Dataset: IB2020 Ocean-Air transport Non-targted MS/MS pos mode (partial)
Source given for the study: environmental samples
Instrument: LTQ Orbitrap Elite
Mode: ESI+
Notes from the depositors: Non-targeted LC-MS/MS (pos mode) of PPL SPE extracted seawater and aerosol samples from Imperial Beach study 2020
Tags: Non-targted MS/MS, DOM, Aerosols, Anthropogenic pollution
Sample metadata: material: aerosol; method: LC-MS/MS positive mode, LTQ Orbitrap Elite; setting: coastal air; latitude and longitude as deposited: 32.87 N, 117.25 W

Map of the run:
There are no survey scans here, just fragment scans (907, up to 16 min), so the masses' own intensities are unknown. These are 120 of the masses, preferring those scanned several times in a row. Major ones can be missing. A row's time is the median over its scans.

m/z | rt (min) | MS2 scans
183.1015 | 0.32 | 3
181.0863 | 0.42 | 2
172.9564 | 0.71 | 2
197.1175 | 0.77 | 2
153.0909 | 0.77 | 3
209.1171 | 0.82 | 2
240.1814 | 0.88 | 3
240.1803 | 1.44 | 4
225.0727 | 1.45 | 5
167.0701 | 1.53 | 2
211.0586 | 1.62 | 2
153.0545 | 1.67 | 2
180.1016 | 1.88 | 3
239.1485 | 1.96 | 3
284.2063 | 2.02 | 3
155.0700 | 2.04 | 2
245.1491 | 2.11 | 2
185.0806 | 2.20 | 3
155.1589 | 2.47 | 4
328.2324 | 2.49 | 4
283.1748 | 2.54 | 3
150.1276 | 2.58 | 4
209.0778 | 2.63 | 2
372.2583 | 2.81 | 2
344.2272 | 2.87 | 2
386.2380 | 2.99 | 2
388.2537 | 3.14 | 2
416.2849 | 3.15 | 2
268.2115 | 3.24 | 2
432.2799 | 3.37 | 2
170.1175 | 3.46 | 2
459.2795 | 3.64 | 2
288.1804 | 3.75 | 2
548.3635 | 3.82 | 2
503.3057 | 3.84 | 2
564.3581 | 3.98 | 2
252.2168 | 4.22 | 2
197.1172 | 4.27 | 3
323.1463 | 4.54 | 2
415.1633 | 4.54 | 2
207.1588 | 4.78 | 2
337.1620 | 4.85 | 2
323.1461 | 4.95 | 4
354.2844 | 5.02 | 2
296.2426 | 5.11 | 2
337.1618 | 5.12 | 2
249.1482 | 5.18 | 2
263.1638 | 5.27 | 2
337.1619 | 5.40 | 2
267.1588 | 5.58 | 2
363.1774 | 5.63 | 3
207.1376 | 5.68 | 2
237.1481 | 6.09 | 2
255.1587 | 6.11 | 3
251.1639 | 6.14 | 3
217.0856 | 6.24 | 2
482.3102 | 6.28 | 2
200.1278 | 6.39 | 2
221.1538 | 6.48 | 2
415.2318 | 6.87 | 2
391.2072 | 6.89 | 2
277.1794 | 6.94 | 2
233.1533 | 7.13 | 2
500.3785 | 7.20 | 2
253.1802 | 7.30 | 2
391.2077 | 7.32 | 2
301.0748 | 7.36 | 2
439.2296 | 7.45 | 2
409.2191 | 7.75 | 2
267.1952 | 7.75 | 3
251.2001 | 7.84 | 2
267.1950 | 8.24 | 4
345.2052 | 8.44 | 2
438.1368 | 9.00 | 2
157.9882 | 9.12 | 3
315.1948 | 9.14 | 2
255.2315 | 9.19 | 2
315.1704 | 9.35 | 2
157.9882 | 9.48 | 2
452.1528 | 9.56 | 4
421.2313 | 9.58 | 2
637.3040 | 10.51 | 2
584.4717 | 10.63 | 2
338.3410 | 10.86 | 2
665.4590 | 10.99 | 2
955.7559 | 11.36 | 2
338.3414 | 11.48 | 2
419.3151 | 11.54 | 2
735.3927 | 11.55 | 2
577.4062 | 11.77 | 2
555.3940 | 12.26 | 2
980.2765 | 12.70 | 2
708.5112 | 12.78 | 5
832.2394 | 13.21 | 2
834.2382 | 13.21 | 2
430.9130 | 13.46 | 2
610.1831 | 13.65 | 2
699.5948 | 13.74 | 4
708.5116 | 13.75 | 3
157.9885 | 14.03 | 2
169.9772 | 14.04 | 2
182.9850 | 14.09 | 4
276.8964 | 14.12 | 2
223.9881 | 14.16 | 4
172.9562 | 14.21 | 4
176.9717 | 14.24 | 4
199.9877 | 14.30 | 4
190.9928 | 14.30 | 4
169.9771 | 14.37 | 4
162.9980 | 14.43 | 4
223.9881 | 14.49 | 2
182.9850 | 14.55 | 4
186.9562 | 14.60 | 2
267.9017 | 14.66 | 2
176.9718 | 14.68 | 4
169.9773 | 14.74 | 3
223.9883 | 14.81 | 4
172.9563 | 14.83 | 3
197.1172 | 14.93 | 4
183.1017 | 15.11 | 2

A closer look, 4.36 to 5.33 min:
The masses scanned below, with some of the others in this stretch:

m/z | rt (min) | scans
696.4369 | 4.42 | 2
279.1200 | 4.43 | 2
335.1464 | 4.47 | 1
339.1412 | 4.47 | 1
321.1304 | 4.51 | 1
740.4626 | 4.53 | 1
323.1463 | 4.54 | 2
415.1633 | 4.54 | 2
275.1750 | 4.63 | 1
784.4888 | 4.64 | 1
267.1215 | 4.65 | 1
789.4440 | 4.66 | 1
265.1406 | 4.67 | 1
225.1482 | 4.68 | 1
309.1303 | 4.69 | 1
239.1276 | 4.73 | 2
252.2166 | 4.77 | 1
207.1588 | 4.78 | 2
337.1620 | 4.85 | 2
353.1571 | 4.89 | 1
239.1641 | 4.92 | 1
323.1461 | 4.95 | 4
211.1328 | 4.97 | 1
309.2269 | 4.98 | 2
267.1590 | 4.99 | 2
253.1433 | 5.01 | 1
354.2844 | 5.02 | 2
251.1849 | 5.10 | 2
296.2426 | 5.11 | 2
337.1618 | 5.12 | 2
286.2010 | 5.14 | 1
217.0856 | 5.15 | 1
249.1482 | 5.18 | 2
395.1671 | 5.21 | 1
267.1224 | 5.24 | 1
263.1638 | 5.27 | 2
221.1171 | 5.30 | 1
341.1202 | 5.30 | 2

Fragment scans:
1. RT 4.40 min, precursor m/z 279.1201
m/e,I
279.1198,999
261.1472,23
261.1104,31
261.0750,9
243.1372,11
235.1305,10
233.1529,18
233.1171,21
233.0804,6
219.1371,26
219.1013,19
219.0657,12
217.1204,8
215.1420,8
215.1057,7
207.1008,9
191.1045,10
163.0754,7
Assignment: Losses from the precursor: H2O to 261.1104, CO2 to 235.1305.

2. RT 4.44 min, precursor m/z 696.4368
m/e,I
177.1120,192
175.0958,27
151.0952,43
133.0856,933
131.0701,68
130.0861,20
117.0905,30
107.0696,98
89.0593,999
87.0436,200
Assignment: [M+NH4]+ of C30H62O16, probably HO-PEG15-OH, OCCOCCOCCOCCOCCOCCOCCOCCOCCOCCOCCOCCOCCOCCOCCO.
Structure candidates for C30H62O16 [M+NH4]+, most likely first:
  HO-PEG15-OH, OCCOCCOCCOCCOCCOCCOCCOCCOCCOCCOCCOCCOCCOCCOCCO, p=0.88
  other, p=0.12
Assigned peaks:
  87.0436: C4H7O2+
  89.0593: C4H9O2+ (piece *CCOCCO)
  107.0696: C4H11O3+ (piece *OCCOCCO)
  131.0701: C6H11O3+
  133.0856: C6H13O3+ (piece *CCOCCOCCO)
  151.0952: C6H15O4+ (piece *OCCOCCOCCO)
  177.1120: C8H17O4+ (piece *CCOCCOCCOCCO)

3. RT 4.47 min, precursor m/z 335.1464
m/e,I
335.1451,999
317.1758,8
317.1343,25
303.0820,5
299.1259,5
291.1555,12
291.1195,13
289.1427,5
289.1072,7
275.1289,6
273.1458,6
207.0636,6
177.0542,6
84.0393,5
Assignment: Likely formula C16H24O6 ([M+Na]+, ion C16H24NaO6+).
Assigned peaks:
  177.0542: C10H9O3+
  207.0636: C11H11O4+
  273.1458: C15H22NaO3+ loss of CH2O3
  291.1195: C14H20NaO5+ loss of C2H4O
  291.1555: C15H24NaO4+ loss of CO2
  317.1343: C16H22NaO5+ loss of H2O
  335.1451: precursor

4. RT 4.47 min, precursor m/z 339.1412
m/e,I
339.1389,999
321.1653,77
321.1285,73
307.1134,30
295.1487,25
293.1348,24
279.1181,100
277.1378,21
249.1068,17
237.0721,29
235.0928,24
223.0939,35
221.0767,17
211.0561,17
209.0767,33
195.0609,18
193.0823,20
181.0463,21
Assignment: Likely formula C15H24O7 ([M+Na]+, ion C15H24NaO7+).
Assigned peaks:
  181.0463: C7H10NaO4+ loss of C8H14O3
  193.0823: C9H14NaO3+ loss of C6H10O4
  211.0561: C8H12NaO5+ loss of C7H12O2
  223.0939: C10H16NaO4+ loss of C5H8O3
  235.0928: C11H16NaO4+ loss of C4H8O3
  237.0721: C10H14NaO5+ loss of C5H10O2
  293.1348: C14H22NaO5+ loss of CH2O2
  307.1134: C14H20NaO6+ loss of CH4O
  321.1285: C15H22NaO6+ loss of H2O
  339.1389: precursor

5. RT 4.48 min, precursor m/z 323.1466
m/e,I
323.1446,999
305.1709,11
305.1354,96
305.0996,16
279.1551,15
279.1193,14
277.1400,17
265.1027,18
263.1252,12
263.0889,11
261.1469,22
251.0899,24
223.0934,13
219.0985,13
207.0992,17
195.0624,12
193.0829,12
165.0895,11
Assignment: Tentative composition C15H24NaO6+.
Assigned peaks:
  165.0895: C10H13O2+ loss of C5H11NaO4
  193.0829: C9H14NaO3+ loss of C6H10O3
  195.0624: C8H12NaO4+ loss of C7H12O2
  207.0992: C10H16NaO3+ loss of C5H8O3
  219.0985: C11H16NaO3+ loss of C4H8O3
  223.0934: C10H16NaO4+ loss of C5H8O2
  263.0889: C12H16NaO5+ loss of C3H8O
  263.1252: C13H20NaO4+ loss of C2H4O2
  265.1027: C12H18NaO5+ loss of C3H6O
  277.1400: C14H22NaO4+ loss of CH2O2
  279.1193: C13H20NaO5+ loss of C2H4O
  279.1551: C14H24NaO4+ loss of CO2
  305.1354: C15H22NaO5+ loss of H2O
  323.1446: precursor

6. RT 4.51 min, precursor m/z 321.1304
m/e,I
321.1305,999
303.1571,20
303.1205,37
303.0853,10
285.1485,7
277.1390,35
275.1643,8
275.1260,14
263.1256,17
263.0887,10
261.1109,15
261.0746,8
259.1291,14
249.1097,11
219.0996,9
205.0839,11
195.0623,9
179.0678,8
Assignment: Likely formula C15H22O6 ([M+Na]+, ion C15H22NaO6+).
Structure candidates for C15H22O6 [M+Na]+, most likely first:
  Pseudo-anisatin, CC1CC(O)C2(O)C13CC(=O)OCC2(C)C(C)(O)C(=O)C3, p=0.16
  CC1C(=O)OC2OC3(C)CCC4C(C)(O)CCC1C24OO3, p=0.06
  CC1(O)CCC2(O)C3(C)COC(=O)CC12CC(=O)C3(C)O, p=0.05
  other, p=0.73
Assigned peaks:
  179.0678: C8H12NaO3+ loss of C7H10O3
  195.0623: C8H12NaO4+ loss of C7H10O2
  205.0839: C10H14NaO3+ loss of C5H8O3
  249.1097: C12H18NaO4+ loss of C3H4O2
  259.1291: C14H20NaO3+ loss of CH2O3
  261.1109: C15H17O4+
  263.0887: C12H16NaO5+ loss of C3H6O
  263.1256: C13H20NaO4+ loss of C2H2O2
  277.1390: C14H22NaO4+ loss of CO2
  303.1205: C15H20NaO5+ loss of H2O
  321.1305: precursor

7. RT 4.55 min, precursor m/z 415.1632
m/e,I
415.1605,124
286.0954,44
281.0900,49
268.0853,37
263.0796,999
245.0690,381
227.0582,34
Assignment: Likely metal adduct ion.

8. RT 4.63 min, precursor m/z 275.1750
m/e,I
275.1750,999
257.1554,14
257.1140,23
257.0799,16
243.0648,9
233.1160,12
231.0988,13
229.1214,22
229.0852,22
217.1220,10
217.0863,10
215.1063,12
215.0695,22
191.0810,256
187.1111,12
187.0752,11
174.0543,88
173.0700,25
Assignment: Likely formula C16H22N2O2 ([M+H]+, ion C16H23N2O2+). This scan alone may not settle the call.
Assigned peaks:
  173.0700: C10H9N2O+ loss of C6H14O
  174.0543: C10H8NO2+ loss of C6H15N
  187.0752: C12H11O2+ loss of C4H12N2
  187.1111: C13H15O+ loss of C3H8N2O
  191.0810: C10H11N2O2+ loss of C6H12
  215.1063: C14H15O2+ loss of C2H8N2
  229.1214: C15H17O2+ loss of CH6N2
  275.1750: precursor

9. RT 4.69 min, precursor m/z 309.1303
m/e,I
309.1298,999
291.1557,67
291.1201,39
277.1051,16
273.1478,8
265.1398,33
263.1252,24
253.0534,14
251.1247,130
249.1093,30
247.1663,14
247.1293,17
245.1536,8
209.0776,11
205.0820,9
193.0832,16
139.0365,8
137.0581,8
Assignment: Likely formula C14H22O6 ([M+Na]+, ion C14H22NaO6+).
Assigned peaks:
  139.0365: C5H8NaO3+ loss of C9H14O3
  193.0832: C9H14NaO3+ loss of C5H8O3
  205.0820: C10H14NaO3+ loss of C4H8O3
  209.0776: C9H14NaO4+ loss of C5H8O2
  247.1293: C13H20NaO3+ loss of CH2O3
  249.1093: C12H18NaO4+ loss of C2H4O2
  251.1247: C12H20NaO4+ loss of C2H2O2
  263.1252: C13H20NaO4+ loss of CH2O2
  265.1398: C13H22NaO4+ loss of CO2
  291.1201: C14H20NaO5+ loss of H2O
  309.1298: precursor

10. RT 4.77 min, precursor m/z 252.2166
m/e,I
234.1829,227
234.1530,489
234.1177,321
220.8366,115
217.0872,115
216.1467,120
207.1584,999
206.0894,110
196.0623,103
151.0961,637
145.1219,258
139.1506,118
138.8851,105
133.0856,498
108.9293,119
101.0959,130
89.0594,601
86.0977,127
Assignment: Likely formula C12H26O4 ([M+NH4]+, ion C12H30NO4+). Likely class: Organooxygen compounds.
Assigned peaks:
  89.0594: C4H9O2+
  101.0959: C6H13O+
  133.0856: C6H13O3+
  151.0961: C6H15O4+ loss of C6H15N
  207.1584: C10H23O4+ loss of C2H7N

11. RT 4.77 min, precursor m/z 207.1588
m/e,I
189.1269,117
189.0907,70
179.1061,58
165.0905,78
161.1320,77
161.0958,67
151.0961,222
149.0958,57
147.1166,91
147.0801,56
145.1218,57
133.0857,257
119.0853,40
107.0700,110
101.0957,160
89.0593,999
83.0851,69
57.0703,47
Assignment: Tentatively Triethylene glycol monobutyl ether, CCCCOCCOCCOCCO (C10H22O4, [M+H]+).
Structure candidates for C10H22O4 [M+H]+, most likely first:
  Triethylene glycol monobutyl ether, CCCCOCCOCCOCCO, p=0.64
  other, p=0.36
Assigned peaks:
  57.0703: C4H9+ loss of C6H14O4
  83.0851: C6H11+
  89.0593: C4H9O2+ loss of C6H14O2
  101.0957: C6H13O+ loss of C4H10O3
  107.0700: C4H11O3+ loss of C6H12O
  133.0857: C6H13O3+ loss of C4H10O
  145.1218: C8H17O2+ loss of C2H6O2
  151.0961: C6H15O4+ loss of C4H8

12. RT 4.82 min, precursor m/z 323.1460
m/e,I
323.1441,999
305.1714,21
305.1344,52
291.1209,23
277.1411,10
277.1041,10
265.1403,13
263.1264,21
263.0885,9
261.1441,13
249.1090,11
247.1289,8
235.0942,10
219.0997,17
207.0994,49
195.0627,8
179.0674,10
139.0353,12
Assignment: Tentative composition C15H24NaO6+. This scan alone may not settle the call.
Assigned peaks:
  139.0353: C5H8NaO3+ loss of C10H16O3
  179.0674: C8H12NaO3+ loss of C7H12O3
  195.0627: C8H12NaO4+ loss of C7H12O2
  207.0994: C10H16NaO3+ loss of C5H8O3
  235.0942: C11H16NaO4+ loss of C4H8O2
  247.1289: C13H20NaO3+ loss of C2H4O3
  249.1090: C12H18NaO4+ loss of C3H6O2
  263.0885: C12H16NaO5+ loss of C3H8O
  263.1264: C15H19O4+
  265.1403: C13H22NaO4+ loss of C2H2O2
  277.1041: C13H18NaO5+ loss of C2H6O
  277.1411: C14H22NaO4+ loss of CH2O2
  305.1344: C15H22NaO5+ loss of H2O
  323.1441: precursor

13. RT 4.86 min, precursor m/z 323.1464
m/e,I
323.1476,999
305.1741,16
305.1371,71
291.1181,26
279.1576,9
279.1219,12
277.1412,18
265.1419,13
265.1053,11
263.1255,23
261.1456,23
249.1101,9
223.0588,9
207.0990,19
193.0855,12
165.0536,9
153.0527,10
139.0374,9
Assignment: Losses from the precursor: CO2 to 279.1576, CH2O2 to 277.1412, C2H4O2 to 263.1255.

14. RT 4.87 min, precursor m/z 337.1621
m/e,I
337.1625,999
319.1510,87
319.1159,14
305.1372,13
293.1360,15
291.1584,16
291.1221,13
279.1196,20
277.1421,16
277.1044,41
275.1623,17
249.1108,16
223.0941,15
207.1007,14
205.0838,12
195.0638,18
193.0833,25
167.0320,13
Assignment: Tentative composition C16H26NaO6+. This spectrum alone may not be enough to confirm it.
Assigned peaks:
  167.0320: C6H8NaO4+ loss of C10H18O2
  193.0833: C9H14NaO3+ loss of C7H12O3
  195.0638: C10H11O4+
  205.0838: C10H14NaO3+ loss of C6H12O3
  207.1007: C12H15O3+
  223.0941: C10H16NaO4+ loss of C6H10O2
  249.1108: C14H17O4+
  277.1044: C13H18NaO5+ loss of C3H8O
  277.1421: C16H21O4+
  279.1196: C13H20NaO5+ loss of C3H6O
  293.1360: C14H22NaO5+ loss of C2H4O
  319.1510: C16H24NaO5+ loss of H2O
  337.1625: precursor

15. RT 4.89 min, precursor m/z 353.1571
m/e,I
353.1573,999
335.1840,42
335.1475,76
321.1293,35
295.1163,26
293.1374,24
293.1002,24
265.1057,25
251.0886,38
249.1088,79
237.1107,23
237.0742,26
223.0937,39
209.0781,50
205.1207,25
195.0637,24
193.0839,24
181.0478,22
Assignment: Tentative composition C16H26NaO7+.
Assigned peaks:
  193.0839: C9H14NaO3+ loss of C7H12O4
  195.0637: C10H11O4+
  209.0781: C9H14NaO4+ loss of C7H12O3
  223.0937: C10H16NaO4+ loss of C6H10O3
  237.1107: C13H17O4+
  249.1088: C12H18NaO4+ loss of C4H8O3
  251.0886: C11H16NaO5+ loss of C5H10O2
  265.1057: C14H17O5+
  293.1374: C16H21O5+
  321.1293: C15H22NaO6+ loss of CH4O
  353.1573: precursor

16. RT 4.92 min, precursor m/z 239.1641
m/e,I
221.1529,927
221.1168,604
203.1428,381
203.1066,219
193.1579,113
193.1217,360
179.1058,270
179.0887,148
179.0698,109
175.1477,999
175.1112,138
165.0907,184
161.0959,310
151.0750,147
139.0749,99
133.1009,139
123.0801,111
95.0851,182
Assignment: Likely formula C14H22O3 ([M+H]+, ion C14H23O3+).
Assigned peaks:
  95.0851: C7H11+ loss of C7H12O3
  123.0801: C8H11O+ loss of C6H12O2
  133.1009: C10H13+ loss of C4H10O3
  139.0749: C8H11O2+ loss of C6H12O
  151.0750: C9H11O2+ loss of C5H12O
  161.0959: C11H13O+
  165.0907: C10H13O2+ loss of C4H10O
  175.1112: C12H15O+
  175.1477: C13H19+ loss of CH2O2 + H2O
  179.1058: C11H15O2+ loss of C3H8O
  193.1217: C12H17O2+ loss of C2H6O
  193.1579: C13H21O+ loss of CH2O2
  203.1428: C14H19O+ loss of 2 H2O
  221.1529: C14H21O2+ loss of H2O

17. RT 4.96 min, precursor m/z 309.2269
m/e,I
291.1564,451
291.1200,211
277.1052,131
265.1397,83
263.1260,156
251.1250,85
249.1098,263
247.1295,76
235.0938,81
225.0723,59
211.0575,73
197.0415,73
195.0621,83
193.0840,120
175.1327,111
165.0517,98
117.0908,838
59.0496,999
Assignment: [M+H]+ of C15H32O6; probably PPG (5), CC(O)COC(C)COC(C)COC(C)COC(C)CO or a near isomer.
Structure candidates for C15H32O6 [M+H]+, most likely first:
  PPG (5), CC(O)COC(C)COC(C)COC(C)COC(C)CO, p=0.41
  other, p=0.59
Assigned peaks:
  59.0496: C3H7O+
  117.0908: C6H13O2+ loss of C9H20O4
  175.1327: C9H19O3+ loss of C6H14O3

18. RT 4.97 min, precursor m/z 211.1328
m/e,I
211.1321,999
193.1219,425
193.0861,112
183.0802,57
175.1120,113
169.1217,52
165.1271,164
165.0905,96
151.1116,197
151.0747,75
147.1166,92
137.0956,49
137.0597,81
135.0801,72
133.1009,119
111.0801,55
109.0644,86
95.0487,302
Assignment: Likely formula C12H18O3 ([M+H]+, ion C12H19O3+).
Assigned peaks:
  95.0487: C6H7O+ loss of C6H12O2
  109.0644: C7H9O+ loss of C5H10O2
  111.0801: C7H11O+ loss of C5H8O2
  133.1009: C10H13+ loss of C2H6O3
  135.0801: C9H11O+ loss of C3H8O2
  137.0597: C8H9O2+ loss of C4H10O
  137.0956: C9H13O+ loss of C3H6O2
  147.1166: C11H15+ loss of CH2O2 + H2O
  151.0747: C9H11O2+ loss of C3H8O
  151.1116: C10H15O+ loss of C2H4O2
  165.0905: C10H13O2+ loss of C2H6O
  165.1271: C11H17O+ loss of CH2O2
  169.1217: C10H17O2+ loss of C2H2O
  175.1120: C12H15O+ loss of 2 H2O
  193.1219: C12H17O2+ loss of H2O
  211.1321: precursor

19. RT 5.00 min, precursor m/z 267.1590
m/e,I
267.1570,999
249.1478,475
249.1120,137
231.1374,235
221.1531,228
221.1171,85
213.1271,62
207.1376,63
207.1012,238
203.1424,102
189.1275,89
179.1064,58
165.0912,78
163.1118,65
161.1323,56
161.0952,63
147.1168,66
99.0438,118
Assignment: Composition C15H23O4+; not identified further.
Assigned peaks:
  99.0438: C5H7O2+ loss of C10H16O2
  147.1168: C11H15+ loss of C4H8O4
  161.0952: C11H13O+ loss of C4H10O3
  161.1323: C12H17+ loss of C3H6O4
  163.1118: C11H15O+ loss of C4H8O3
  165.0912: C10H13O2+ loss of C5H10O2
  179.1064: C11H15O2+ loss of C4H8O2
  189.1275: C13H17O+ loss of C2H6O3
  203.1424: C14H19O+ loss of CH2O2 + H2O
  207.1012: C12H15O3+ loss of C3H8O
  207.1376: C13H19O2+ loss of C2H4O2
  213.1271: C15H17O+ loss of 3 H2O
  221.1171: C13H17O3+ loss of C2H6O
  221.1531: C14H21O2+ loss of CH2O2
  231.1374: C15H19O2+ loss of 2 H2O
  249.1478: C15H21O3+ loss of H2O
  267.1570: precursor

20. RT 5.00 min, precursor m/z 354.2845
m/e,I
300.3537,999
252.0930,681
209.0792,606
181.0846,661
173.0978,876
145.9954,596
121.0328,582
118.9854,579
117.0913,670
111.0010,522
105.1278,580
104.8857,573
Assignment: Composition C17H40NO6+; not identified further. This scan alone may not settle the call.

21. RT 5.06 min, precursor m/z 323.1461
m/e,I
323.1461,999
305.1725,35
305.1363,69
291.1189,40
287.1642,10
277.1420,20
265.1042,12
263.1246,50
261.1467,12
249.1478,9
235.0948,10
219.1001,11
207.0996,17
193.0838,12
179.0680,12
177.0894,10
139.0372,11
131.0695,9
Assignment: Tentative composition C15H24NaO6+. This scan alone may not settle the call.
Assigned peaks:
  131.0695: C6H11O3+ loss of C9H13NaO3
  179.0680: C8H12NaO3+ loss of C7H12O3
  193.0838: C9H14NaO3+ loss of C6H10O3
  219.1001: C13H15O3+
  235.0948: C13H15O4+
  249.1478: C15H21O3+
  263.1246: C13H20NaO4+ loss of C2H4O2
  265.1042: C12H18NaO5+ loss of C3H6O
  291.1189: C14H20NaO5+ loss of CH4O
  305.1363: C15H22NaO5+ loss of H2O
  323.1461: precursor

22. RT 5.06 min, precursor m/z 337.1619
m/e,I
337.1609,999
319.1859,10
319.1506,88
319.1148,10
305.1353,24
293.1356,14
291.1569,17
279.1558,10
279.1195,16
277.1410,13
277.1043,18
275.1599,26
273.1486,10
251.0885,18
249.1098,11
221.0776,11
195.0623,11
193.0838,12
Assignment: Likely formula C16H26O6 ([M+Na]+, ion C16H26NaO6+). This scan alone may not settle the call.
Assigned peaks:
  193.0838: C9H14NaO3+ loss of C7H12O3
  195.0623: C8H12NaO4+ loss of C8H14O2
  221.0776: C10H14NaO4+ loss of C6H12O2
  249.1098: C12H18NaO4+ loss of C4H8O2
  251.0885: C11H16NaO5+ loss of C5H10O
  275.1599: C15H24NaO3+ loss of CH2O3
  277.1043: C13H18NaO5+ loss of C3H8O
  277.1410: C14H22NaO4+ loss of C2H4O2
  279.1195: C13H20NaO5+ loss of C3H6O
  279.1558: C14H24NaO4+ loss of C2H2O2
  291.1569: C15H24NaO4+ loss of CH2O2
  293.1356: C14H22NaO5+ loss of C2H4O
  305.1353: C15H22NaO5+ loss of CH4O
  319.1506: C16H24NaO5+ loss of H2O
  337.1609: precursor

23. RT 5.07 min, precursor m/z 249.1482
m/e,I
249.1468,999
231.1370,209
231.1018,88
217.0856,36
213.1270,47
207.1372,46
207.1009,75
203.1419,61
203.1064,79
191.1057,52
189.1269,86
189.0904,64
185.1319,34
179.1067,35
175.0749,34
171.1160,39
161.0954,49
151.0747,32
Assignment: Likely formula C15H20O3 ([M+H]+, ion C15H21O3+).
Assigned peaks:
  151.0747: C9H11O2+ loss of C6H10O
  161.0954: C11H13O+ loss of C4H8O2
  171.1160: C13H15+ loss of C2H6O3
  175.0749: C11H11O2+ loss of C4H10O
  179.1067: C11H15O2+ loss of C4H6O
  185.1319: C14H17+ loss of CH2O2 + H2O
  189.0904: C12H13O2+ loss of C3H8O
  189.1269: C13H17O+ loss of C2H4O2
  191.1057: C12H15O2+ loss of C3H6O
  203.1064: C13H15O2+ loss of C2H6O
  203.1419: C14H19O+ loss of CH2O2
  207.1009: C12H15O3+ loss of C3H6
  207.1372: C13H19O2+ loss of C2H2O
  213.1270: C15H17O+ loss of 2 H2O
  231.1370: C15H19O2+ loss of H2O
  249.1468: precursor

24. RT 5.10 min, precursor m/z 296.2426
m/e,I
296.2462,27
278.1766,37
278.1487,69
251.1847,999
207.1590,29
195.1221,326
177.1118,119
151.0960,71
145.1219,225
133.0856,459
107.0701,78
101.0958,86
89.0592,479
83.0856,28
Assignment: Likely formula C14H30O5 ([M+NH4]+, ion C14H34NO5+).
Structure candidates for C14H30O5 [M+NH4]+, most likely first:
  1-[2-[2-[2-(2-ethoxyethoxy)ethoxy]ethoxy]ethoxy]butane, CCCCOCCOCCOCCOCCOCC, p=0.36
  other, p=0.64
Assigned peaks:
  89.0592: C4H9O2+
  101.0958: C6H13O+
  107.0701: C4H11O3+ loss of C10H23NO2
  133.0856: C6H13O3+
  145.1219: C8H17O2+
  151.0960: C6H15O4+ loss of C8H19NO
  195.1221: C8H19O5+ loss of C6H15N
  251.1847: C12H27O5+ loss of C2H7N

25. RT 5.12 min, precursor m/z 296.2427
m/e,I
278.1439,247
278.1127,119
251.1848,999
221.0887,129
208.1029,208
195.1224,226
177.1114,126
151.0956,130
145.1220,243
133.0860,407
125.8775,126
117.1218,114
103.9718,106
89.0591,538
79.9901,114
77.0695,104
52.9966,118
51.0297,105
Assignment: Losses from the precursor: C2H7N to 251.1848. Low-mass fragments fit 89.0591 C4H9O2+. Commonly read as 89.0591 (polyethylene glycol unit), though other structures fit.

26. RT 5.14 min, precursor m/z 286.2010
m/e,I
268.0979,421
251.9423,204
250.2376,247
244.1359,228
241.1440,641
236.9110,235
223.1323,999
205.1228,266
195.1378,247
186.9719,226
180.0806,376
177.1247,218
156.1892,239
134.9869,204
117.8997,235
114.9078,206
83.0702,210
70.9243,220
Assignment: Tentative composition C15H28NO4+.

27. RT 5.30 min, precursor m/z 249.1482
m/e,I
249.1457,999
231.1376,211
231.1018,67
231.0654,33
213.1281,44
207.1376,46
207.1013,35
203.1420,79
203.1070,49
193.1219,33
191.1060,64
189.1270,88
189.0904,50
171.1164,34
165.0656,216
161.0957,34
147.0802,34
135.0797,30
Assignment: Losses from the precursor: H2O to 231.1376, CH2O2 to 203.1420, C2H6O to 203.1070, C2H4O2 to 189.1270. Low-mass fragments fit 171.1164 C13H15+.

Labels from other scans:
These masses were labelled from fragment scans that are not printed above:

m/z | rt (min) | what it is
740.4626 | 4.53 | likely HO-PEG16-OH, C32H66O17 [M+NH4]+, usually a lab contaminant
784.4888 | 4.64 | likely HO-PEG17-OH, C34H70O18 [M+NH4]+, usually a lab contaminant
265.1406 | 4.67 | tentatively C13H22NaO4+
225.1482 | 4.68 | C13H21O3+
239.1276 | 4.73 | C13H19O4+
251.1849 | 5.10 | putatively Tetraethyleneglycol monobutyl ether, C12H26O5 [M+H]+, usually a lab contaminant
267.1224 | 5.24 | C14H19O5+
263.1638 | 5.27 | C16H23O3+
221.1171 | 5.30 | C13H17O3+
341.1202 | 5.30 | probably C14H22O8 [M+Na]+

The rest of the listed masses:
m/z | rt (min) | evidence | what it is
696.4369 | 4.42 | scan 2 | likely HO-PEG15-OH, C30H62O16 [M+NH4]+, usually a lab contaminant
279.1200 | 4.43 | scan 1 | unlabelled
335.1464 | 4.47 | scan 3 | probably C16H24O6 [M+Na]+
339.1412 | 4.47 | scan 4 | probably C15H24O7 [M+Na]+
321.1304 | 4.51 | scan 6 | probably C15H22O6 [M+Na]+
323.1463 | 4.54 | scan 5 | tentatively C15H24NaO6+
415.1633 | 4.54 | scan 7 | probably a metal adduct ion
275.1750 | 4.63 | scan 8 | probably C16H22N2O2 [M+H]+
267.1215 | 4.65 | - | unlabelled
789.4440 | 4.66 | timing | probably [M+Na]+ of the molecule that gives 784.4888 (likely HO-PEG17-OH), usually a lab contaminant
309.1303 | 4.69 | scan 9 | probably C14H22O6 [M+Na]+
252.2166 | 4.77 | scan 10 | probably C12H26O4 [M+NH4]+
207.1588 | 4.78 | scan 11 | tentatively Triethylene glycol monobutyl ether, C10H22O4 [M+H]+, usually a lab contaminant
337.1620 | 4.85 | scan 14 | tentatively C16H26NaO6+
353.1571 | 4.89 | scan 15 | tentatively C16H26NaO7+
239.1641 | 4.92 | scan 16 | probably C14H22O3 [M+H]+
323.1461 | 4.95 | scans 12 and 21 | tentatively C15H24NaO6+
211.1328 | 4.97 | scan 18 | probably C12H18O3 [M+H]+
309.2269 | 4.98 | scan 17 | likely PPG (5) or an isomer, C15H32O6 [M+H]+, usually a lab contaminant
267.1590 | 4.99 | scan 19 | C15H23O4+
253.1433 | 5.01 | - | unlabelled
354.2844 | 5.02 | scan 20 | probably C17H40NO6+
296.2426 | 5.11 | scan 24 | probably C14H30O5 [M+NH4]+
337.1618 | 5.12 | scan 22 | probably C16H26O6 [M+Na]+
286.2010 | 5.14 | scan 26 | tentatively C15H28NO4+
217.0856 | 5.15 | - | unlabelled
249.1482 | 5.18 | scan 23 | probably C15H20O3 [M+H]+
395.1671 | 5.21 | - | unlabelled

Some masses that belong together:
- At 4.64 min, 2 masses probably come from one molecule, likely HO-PEG17-OH (C34H70O18), usually a lab contaminant: 784.4888 [M+NH4]+ and 789.4440 [M+Na]+.